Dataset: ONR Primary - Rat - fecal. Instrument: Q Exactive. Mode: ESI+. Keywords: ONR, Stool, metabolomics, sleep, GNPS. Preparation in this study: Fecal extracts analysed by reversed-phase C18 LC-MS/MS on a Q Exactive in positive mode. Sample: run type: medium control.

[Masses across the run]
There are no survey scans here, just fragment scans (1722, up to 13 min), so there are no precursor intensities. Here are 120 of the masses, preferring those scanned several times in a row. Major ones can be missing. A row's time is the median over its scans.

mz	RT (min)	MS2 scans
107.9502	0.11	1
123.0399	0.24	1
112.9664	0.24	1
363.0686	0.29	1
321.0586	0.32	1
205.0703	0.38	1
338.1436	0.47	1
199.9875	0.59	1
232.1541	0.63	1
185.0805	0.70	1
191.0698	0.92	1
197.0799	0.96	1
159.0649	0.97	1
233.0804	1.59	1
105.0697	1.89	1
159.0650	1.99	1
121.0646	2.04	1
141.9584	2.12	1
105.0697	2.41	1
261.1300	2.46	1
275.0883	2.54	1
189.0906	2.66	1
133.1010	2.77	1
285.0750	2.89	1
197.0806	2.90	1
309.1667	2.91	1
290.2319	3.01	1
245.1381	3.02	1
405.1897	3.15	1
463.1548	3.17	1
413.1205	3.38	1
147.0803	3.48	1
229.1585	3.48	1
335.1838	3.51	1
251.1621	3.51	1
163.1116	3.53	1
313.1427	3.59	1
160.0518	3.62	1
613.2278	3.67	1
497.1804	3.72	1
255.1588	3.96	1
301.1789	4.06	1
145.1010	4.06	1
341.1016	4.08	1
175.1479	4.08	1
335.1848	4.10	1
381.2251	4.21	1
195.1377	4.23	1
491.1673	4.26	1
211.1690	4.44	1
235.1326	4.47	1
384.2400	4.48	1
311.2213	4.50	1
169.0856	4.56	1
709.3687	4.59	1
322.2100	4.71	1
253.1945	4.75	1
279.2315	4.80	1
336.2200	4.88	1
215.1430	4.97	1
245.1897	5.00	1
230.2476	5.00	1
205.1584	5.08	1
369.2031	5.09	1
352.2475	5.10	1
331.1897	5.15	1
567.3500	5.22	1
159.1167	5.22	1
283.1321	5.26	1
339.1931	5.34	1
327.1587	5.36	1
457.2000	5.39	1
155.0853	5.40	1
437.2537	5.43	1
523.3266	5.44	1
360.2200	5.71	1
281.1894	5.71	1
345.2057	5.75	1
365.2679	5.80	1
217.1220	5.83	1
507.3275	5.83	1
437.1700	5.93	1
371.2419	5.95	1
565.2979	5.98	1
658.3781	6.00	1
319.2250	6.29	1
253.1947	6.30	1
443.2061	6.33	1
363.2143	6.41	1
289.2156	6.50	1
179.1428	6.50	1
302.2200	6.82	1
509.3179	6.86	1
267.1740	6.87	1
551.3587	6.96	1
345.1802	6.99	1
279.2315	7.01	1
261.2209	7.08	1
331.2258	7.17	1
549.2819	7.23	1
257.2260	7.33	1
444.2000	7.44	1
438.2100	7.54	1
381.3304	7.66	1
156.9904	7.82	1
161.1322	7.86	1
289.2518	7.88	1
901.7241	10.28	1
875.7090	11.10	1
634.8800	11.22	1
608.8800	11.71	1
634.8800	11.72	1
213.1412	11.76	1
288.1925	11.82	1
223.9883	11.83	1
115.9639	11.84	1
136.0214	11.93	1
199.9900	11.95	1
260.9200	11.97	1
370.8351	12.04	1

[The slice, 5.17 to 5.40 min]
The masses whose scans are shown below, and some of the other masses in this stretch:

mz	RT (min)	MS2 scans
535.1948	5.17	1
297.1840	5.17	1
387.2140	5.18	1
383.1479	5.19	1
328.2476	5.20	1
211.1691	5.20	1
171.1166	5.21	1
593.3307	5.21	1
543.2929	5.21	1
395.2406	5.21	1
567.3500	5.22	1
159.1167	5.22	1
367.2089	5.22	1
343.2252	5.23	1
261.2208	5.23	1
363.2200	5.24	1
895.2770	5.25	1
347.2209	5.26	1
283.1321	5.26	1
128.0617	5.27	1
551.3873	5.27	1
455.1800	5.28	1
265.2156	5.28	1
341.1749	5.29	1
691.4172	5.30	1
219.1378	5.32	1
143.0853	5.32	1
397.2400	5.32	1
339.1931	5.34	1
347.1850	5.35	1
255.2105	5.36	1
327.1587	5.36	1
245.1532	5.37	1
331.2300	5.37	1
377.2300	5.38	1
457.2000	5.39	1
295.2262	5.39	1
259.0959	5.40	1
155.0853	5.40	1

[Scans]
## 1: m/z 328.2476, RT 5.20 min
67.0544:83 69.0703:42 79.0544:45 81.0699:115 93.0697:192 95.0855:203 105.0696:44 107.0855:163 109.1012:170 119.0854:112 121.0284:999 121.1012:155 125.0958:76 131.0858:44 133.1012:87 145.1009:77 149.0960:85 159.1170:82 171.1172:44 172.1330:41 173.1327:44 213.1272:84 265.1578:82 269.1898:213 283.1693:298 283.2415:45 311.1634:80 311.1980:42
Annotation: C18H34NO4+; most likely C18H30O4 as [M+NH4]+. No structure assigned.
Peaks: 67.0544 C5H7+; 69.0703 C5H9+; 79.0544 C6H7+; 81.0699 C6H9+; 93.0697 C7H9+; 95.0855 C7H11+; 105.0696 C8H9+; 107.0855 C8H11+; 109.1012 C8H13+; 119.0854 C9H11+; 121.0284 C7H5O2+; 121.1012 C9H13+; 125.0958 C8H13O+; 131.0858 C10H11+; 133.1012 C10H13+; 145.1009 C11H13+; 149.0960 C10H13O+; 159.1170 C12H15+; 171.1172 C13H15+; 172.1330 C9H18NO2+; 173.1327 C13H17+

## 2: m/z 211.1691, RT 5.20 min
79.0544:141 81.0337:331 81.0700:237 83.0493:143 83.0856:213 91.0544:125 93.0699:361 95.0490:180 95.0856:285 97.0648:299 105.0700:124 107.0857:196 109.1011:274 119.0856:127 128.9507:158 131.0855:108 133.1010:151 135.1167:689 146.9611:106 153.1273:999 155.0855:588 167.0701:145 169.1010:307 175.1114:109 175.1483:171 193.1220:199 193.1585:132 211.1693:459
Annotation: C13H23O2+; most likely C13H22O2 as [M+H]+. No structure assigned.
Peaks: 79.0544 C6H7+; 81.0337 C5H5O+; 81.0700 C6H9+; 83.0493 C5H7O+; 83.0856 C6H11+; 91.0544 C7H7+; 93.0699 C7H9+; 95.0490 C6H7O+; 95.0856 C7H11+; 97.0648 C6H9O+; 105.0700 C8H9+; 107.0857 C8H11+; 109.1011 C8H13+; 131.0855 C10H11+; 133.1010 C10H13+; 135.1167 C10H15+; 153.1273 C10H17O+; 175.1483 C13H19+; 193.1585 C13H21O+; 211.1693 precursor

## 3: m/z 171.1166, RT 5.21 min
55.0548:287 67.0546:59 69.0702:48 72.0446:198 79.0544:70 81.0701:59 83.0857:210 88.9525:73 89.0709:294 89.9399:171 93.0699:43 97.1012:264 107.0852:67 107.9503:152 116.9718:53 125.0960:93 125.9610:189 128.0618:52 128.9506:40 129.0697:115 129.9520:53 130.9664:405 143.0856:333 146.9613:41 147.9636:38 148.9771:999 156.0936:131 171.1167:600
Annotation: Ion formula C13H15+; adduct and structure open. This scan alone may not settle the call.

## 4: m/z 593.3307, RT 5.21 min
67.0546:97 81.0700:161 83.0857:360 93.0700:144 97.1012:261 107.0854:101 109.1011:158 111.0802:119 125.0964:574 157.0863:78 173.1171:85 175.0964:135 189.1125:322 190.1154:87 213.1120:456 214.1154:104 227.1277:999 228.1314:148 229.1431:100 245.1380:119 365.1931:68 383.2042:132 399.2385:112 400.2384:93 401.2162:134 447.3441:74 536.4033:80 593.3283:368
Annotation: Fragments with one fitting formula: 173.1171 C9H17O3+, 157.0863 C8H13O3+, 125.0964 C8H13O+, 111.0802 C7H11O+, 109.1011 C8H13+, 107.0854 C8H11+, 97.1012 C7H13+, 93.0700 C7H9+, 83.0857 C6H11+, 81.0700 C6H9+, 67.0546 C5H7+.

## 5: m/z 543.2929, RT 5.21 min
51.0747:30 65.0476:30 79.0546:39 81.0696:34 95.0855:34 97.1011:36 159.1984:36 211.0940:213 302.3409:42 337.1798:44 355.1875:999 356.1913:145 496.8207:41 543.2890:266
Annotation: C29H44NaO8+; most likely C29H44O8 as [M+Na]+. No structure assigned.
Peaks: 211.0940 C9H16NaO4+; 355.1875 C20H28NaO4+; 543.2890 precursor

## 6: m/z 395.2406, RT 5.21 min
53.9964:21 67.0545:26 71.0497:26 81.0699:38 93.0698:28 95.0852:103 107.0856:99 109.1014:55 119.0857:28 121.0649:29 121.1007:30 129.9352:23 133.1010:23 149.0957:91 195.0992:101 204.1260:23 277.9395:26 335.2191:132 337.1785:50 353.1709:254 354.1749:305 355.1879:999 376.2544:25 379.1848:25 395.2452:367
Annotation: Precursor loses C2H4O2 to 335.2191. Fragments with one fitting formula: 149.0957 C10H13O+, 109.1014 C8H13+, 107.0856 C8H11+, 95.0852 C7H11+.

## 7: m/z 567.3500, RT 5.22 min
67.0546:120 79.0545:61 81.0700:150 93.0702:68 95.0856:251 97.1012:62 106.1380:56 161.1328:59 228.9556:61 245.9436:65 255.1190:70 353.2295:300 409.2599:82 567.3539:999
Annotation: Fragments with one fitting formula: 161.1328 C12H17+, 97.1012 C7H13+, 95.0856 C7H11+, 93.0702 C7H9+, 81.0700 C6H9+, 79.0545 C6H7+, 67.0546 C5H7+.

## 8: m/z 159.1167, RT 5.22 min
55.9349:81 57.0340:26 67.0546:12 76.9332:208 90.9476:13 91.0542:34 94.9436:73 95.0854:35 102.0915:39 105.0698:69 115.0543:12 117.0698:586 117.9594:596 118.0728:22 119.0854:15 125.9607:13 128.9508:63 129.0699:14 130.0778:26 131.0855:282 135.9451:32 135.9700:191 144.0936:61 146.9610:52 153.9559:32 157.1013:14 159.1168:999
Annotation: Ion formula C12H15+; adduct and structure open.

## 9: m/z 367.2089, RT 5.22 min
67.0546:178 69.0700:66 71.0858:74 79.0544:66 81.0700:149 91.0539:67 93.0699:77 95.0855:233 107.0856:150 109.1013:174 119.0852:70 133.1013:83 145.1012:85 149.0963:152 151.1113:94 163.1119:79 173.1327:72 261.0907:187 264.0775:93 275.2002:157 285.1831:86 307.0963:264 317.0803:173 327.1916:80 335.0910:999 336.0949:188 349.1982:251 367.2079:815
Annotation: Best ion formula, uncertain: C18H32NaO6+. The call may need more than this one scan.

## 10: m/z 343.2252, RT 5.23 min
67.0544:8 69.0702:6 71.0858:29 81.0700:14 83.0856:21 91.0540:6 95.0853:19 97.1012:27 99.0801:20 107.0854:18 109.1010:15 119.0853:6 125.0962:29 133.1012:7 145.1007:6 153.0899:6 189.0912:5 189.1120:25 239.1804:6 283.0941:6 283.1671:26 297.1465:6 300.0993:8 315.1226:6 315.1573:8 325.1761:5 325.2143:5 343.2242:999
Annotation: Best ion formula, uncertain: C20H32NaO3+. Another ion of the same compound would help confirm this.
Peaks: 67.0544 C5H7+; 69.0702 C5H9+; 71.0858 C5H11+; 81.0700 C6H9+; 83.0856 C6H11+; 91.0540 C7H7+; 95.0853 C7H11+; 97.1012 C7H13+; 99.0801 C6H11O+; 107.0854 C8H11+; 109.1010 C8H13+; 119.0853 C9H11+; 125.0962 C8H13O+; 133.1012 C10H13+; 145.1007 C11H13+; 189.0912 C12H13O2+; 283.1671 C17H24NaO2+; 325.2143 C20H30NaO2+; 343.2242 precursor

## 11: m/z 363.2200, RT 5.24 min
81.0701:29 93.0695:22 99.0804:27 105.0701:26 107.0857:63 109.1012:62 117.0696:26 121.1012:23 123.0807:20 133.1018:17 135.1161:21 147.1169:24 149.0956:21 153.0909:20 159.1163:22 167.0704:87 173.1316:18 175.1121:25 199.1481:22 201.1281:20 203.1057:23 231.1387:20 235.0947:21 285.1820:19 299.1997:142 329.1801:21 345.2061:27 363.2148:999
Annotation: Fragments with one fitting formula: 159.1163 C12H15+, 149.0956 C10H13O+, 147.1169 C11H15+, 123.0807 C8H11O+, 121.1012 C9H13+, 117.0696 C9H9+, 109.1012 C8H13+, 107.0857 C8H11+, 105.0701 C8H9+, 99.0804 C6H11O+, 93.0695 C7H9+, 81.0701 C6H9+.

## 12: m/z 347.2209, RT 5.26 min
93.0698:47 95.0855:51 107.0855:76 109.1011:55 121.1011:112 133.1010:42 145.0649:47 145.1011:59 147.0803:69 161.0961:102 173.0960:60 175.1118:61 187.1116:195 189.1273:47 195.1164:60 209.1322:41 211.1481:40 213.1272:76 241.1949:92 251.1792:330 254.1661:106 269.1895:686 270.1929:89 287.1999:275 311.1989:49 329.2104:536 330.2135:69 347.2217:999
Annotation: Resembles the [M+H]+ spectrum of 7beta,18-Dihydroxykaurenolide (C=C1CC23CC1CCC2C1(C)CCCC2(CO)C(=O)OC(C21)C3O, m/z 333.2060); the precursor differs by +CH2. Formula C21H30O4, [M+H]+. Treat the relationship as a lead only.
Peaks: 93.0698 C7H9+; 95.0855 C7H11+; 107.0855 C8H11+; 109.1011 C8H13+; 121.1011 C9H13+; 133.1010 C10H13+; 145.1011 C11H13+; 161.0961 C11H13O+; 173.0960 C12H13O+; 175.1118 C12H15O+; 187.1116 C13H15O+; 189.1273 C13H17O+; 211.1481 C16H19+; 213.1272 C15H17O+; 241.1949 C18H25+; 251.1792 C19H23+; 269.1895 C19H25O+; 287.1999 C19H27O2+; 329.2104 C21H29O3+; 347.2217 precursor

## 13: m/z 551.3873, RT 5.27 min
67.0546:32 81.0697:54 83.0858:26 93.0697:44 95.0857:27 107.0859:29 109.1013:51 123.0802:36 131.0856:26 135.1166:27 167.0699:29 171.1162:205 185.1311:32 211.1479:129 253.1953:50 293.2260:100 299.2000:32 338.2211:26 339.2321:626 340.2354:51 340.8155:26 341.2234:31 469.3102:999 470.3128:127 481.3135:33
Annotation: Tentative formulas, best first: C39H51O2+, score 0.66. Assuming C39H51O2+: assigned product ions: 469.3102 C33H41O2+, 339.2321 C23H31O2+, 293.2260 C22H29+, 253.1953 C19H25+, 211.1479 C16H19+, 171.1162 C13H15+, 109.1013 C8H13+, 93.0697 C7H9+, 81.0697 C6H9+.

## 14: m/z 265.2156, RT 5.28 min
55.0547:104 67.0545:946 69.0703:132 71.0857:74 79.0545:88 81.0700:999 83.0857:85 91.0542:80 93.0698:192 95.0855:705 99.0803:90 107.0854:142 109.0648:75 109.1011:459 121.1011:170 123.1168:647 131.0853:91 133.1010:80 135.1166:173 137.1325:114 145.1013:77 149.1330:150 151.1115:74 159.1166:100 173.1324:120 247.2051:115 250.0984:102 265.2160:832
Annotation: Ion formula C17H29O2+; adduct and structure open.
Peaks: 55.0547 C4H7+; 67.0545 C5H7+; 69.0703 C5H9+; 71.0857 C5H11+; 79.0545 C6H7+; 81.0700 C6H9+; 83.0857 C6H11+; 91.0542 C7H7+; 93.0698 C7H9+; 95.0855 C7H11+; 99.0803 C6H11O+; 107.0854 C8H11+; 109.0648 C7H9O+; 109.1011 C8H13+; 121.1011 C9H13+; 123.1168 C9H15+; 131.0853 C10H11+; 133.1010 C10H13+; 135.1166 C10H15+; 137.1325 C10H17+; 145.1013 C11H13+; 149.1330 C11H17+; 151.1115 C10H15O+; 247.2051 C17H27O+; 265.2160 precursor

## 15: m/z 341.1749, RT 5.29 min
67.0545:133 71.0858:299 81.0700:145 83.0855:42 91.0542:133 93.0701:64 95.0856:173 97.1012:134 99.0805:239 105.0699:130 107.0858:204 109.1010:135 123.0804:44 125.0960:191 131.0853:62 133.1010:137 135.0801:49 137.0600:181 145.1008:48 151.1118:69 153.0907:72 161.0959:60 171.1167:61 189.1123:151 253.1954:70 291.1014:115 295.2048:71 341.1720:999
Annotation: Tentative formulas, best first: C21H25O4+, score 0.63. Assuming C21H25O4+: fragment formulas: 253.1954 C19H25+, 189.1123 C9H17O4+, 171.1167 C13H15+, 161.0959 C11H13O+, 153.0907 C9H13O2+, 151.1118 C10H15O+, 145.1008 C11H13+, 137.0600 C8H9O2+, 135.0801 C9H11O+, 133.1010 C10H13+, 131.0853 C10H11+, 125.0960 C8H13O+, 123.0804 C8H11O+, 109.1010 C8H13+, 107.0858 C8H11+, 105.0699 C8H9+, 99.0805 C6H11O+, 97.1012 C7H13+, 95.0856 C7H11+, 93.0701 C7H9+, 91.0542 C7H7+, 83.0855 C6H11+, 81.0700 C6H9+, 71.0858 C5H11+, 67.0545 C5H7+.

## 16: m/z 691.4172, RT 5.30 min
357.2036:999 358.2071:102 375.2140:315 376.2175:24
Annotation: Best ion formula, uncertain: C40H60NaO8+.
Peaks: 357.2036 C20H30NaO4+; 375.2140 C20H32NaO5+

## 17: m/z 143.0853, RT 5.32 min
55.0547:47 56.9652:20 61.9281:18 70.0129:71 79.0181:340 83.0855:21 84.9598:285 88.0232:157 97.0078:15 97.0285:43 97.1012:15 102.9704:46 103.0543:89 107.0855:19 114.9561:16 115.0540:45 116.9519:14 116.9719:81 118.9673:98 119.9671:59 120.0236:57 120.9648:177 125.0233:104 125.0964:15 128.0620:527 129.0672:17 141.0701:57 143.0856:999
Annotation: Ion formula C11H11+; adduct and structure open. Possibly formed in the source.

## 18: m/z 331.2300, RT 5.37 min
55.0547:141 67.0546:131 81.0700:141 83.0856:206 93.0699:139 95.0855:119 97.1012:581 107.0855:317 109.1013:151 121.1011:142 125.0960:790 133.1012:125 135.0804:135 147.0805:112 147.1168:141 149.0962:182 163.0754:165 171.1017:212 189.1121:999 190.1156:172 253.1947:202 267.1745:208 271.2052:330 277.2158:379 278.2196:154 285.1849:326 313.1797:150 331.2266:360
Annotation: Fragments with one fitting formula: 171.1017 C9H15O3+, 125.0960 C8H13O+, 121.1011 C9H13+, 109.1013 C8H13+, 107.0855 C8H11+, 97.1012 C7H13+, 95.0855 C7H11+, 93.0699 C7H9+, 83.0856 C6H11+, 81.0700 C6H9+, 67.0546 C5H7+, 55.0547 C4H7+.

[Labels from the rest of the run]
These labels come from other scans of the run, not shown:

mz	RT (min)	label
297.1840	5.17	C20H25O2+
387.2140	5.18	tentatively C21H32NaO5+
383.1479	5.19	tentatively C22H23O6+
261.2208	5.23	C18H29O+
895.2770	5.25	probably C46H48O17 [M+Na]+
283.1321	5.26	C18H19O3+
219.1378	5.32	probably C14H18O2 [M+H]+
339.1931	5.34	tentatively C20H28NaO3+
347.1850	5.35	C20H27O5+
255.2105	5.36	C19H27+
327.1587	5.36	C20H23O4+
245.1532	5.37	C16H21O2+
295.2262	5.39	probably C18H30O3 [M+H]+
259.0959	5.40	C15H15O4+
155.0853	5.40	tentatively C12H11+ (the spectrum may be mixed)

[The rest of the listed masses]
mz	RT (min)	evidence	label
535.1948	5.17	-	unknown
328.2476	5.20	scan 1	probably C18H30O4 [M+NH4]+
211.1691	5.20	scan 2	probably C13H22O2 [M+H]+
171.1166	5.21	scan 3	probably C13H15+
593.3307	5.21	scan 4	unknown
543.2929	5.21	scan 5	probably C29H44O8 [M+Na]+
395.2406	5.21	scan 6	unknown
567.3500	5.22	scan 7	unknown
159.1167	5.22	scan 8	probably C12H15+
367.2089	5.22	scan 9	tentatively C18H32NaO6+
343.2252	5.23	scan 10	tentatively C20H32NaO3+
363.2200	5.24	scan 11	unknown
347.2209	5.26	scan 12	probably C21H30O4 [M+H]+
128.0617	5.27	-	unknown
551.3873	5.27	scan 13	unknown
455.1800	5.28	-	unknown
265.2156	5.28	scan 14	C17H29O2+
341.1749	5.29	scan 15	unknown
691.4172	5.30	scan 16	tentatively C40H60NaO8+
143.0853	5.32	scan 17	probably C11H11+
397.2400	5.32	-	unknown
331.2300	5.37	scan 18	unknown
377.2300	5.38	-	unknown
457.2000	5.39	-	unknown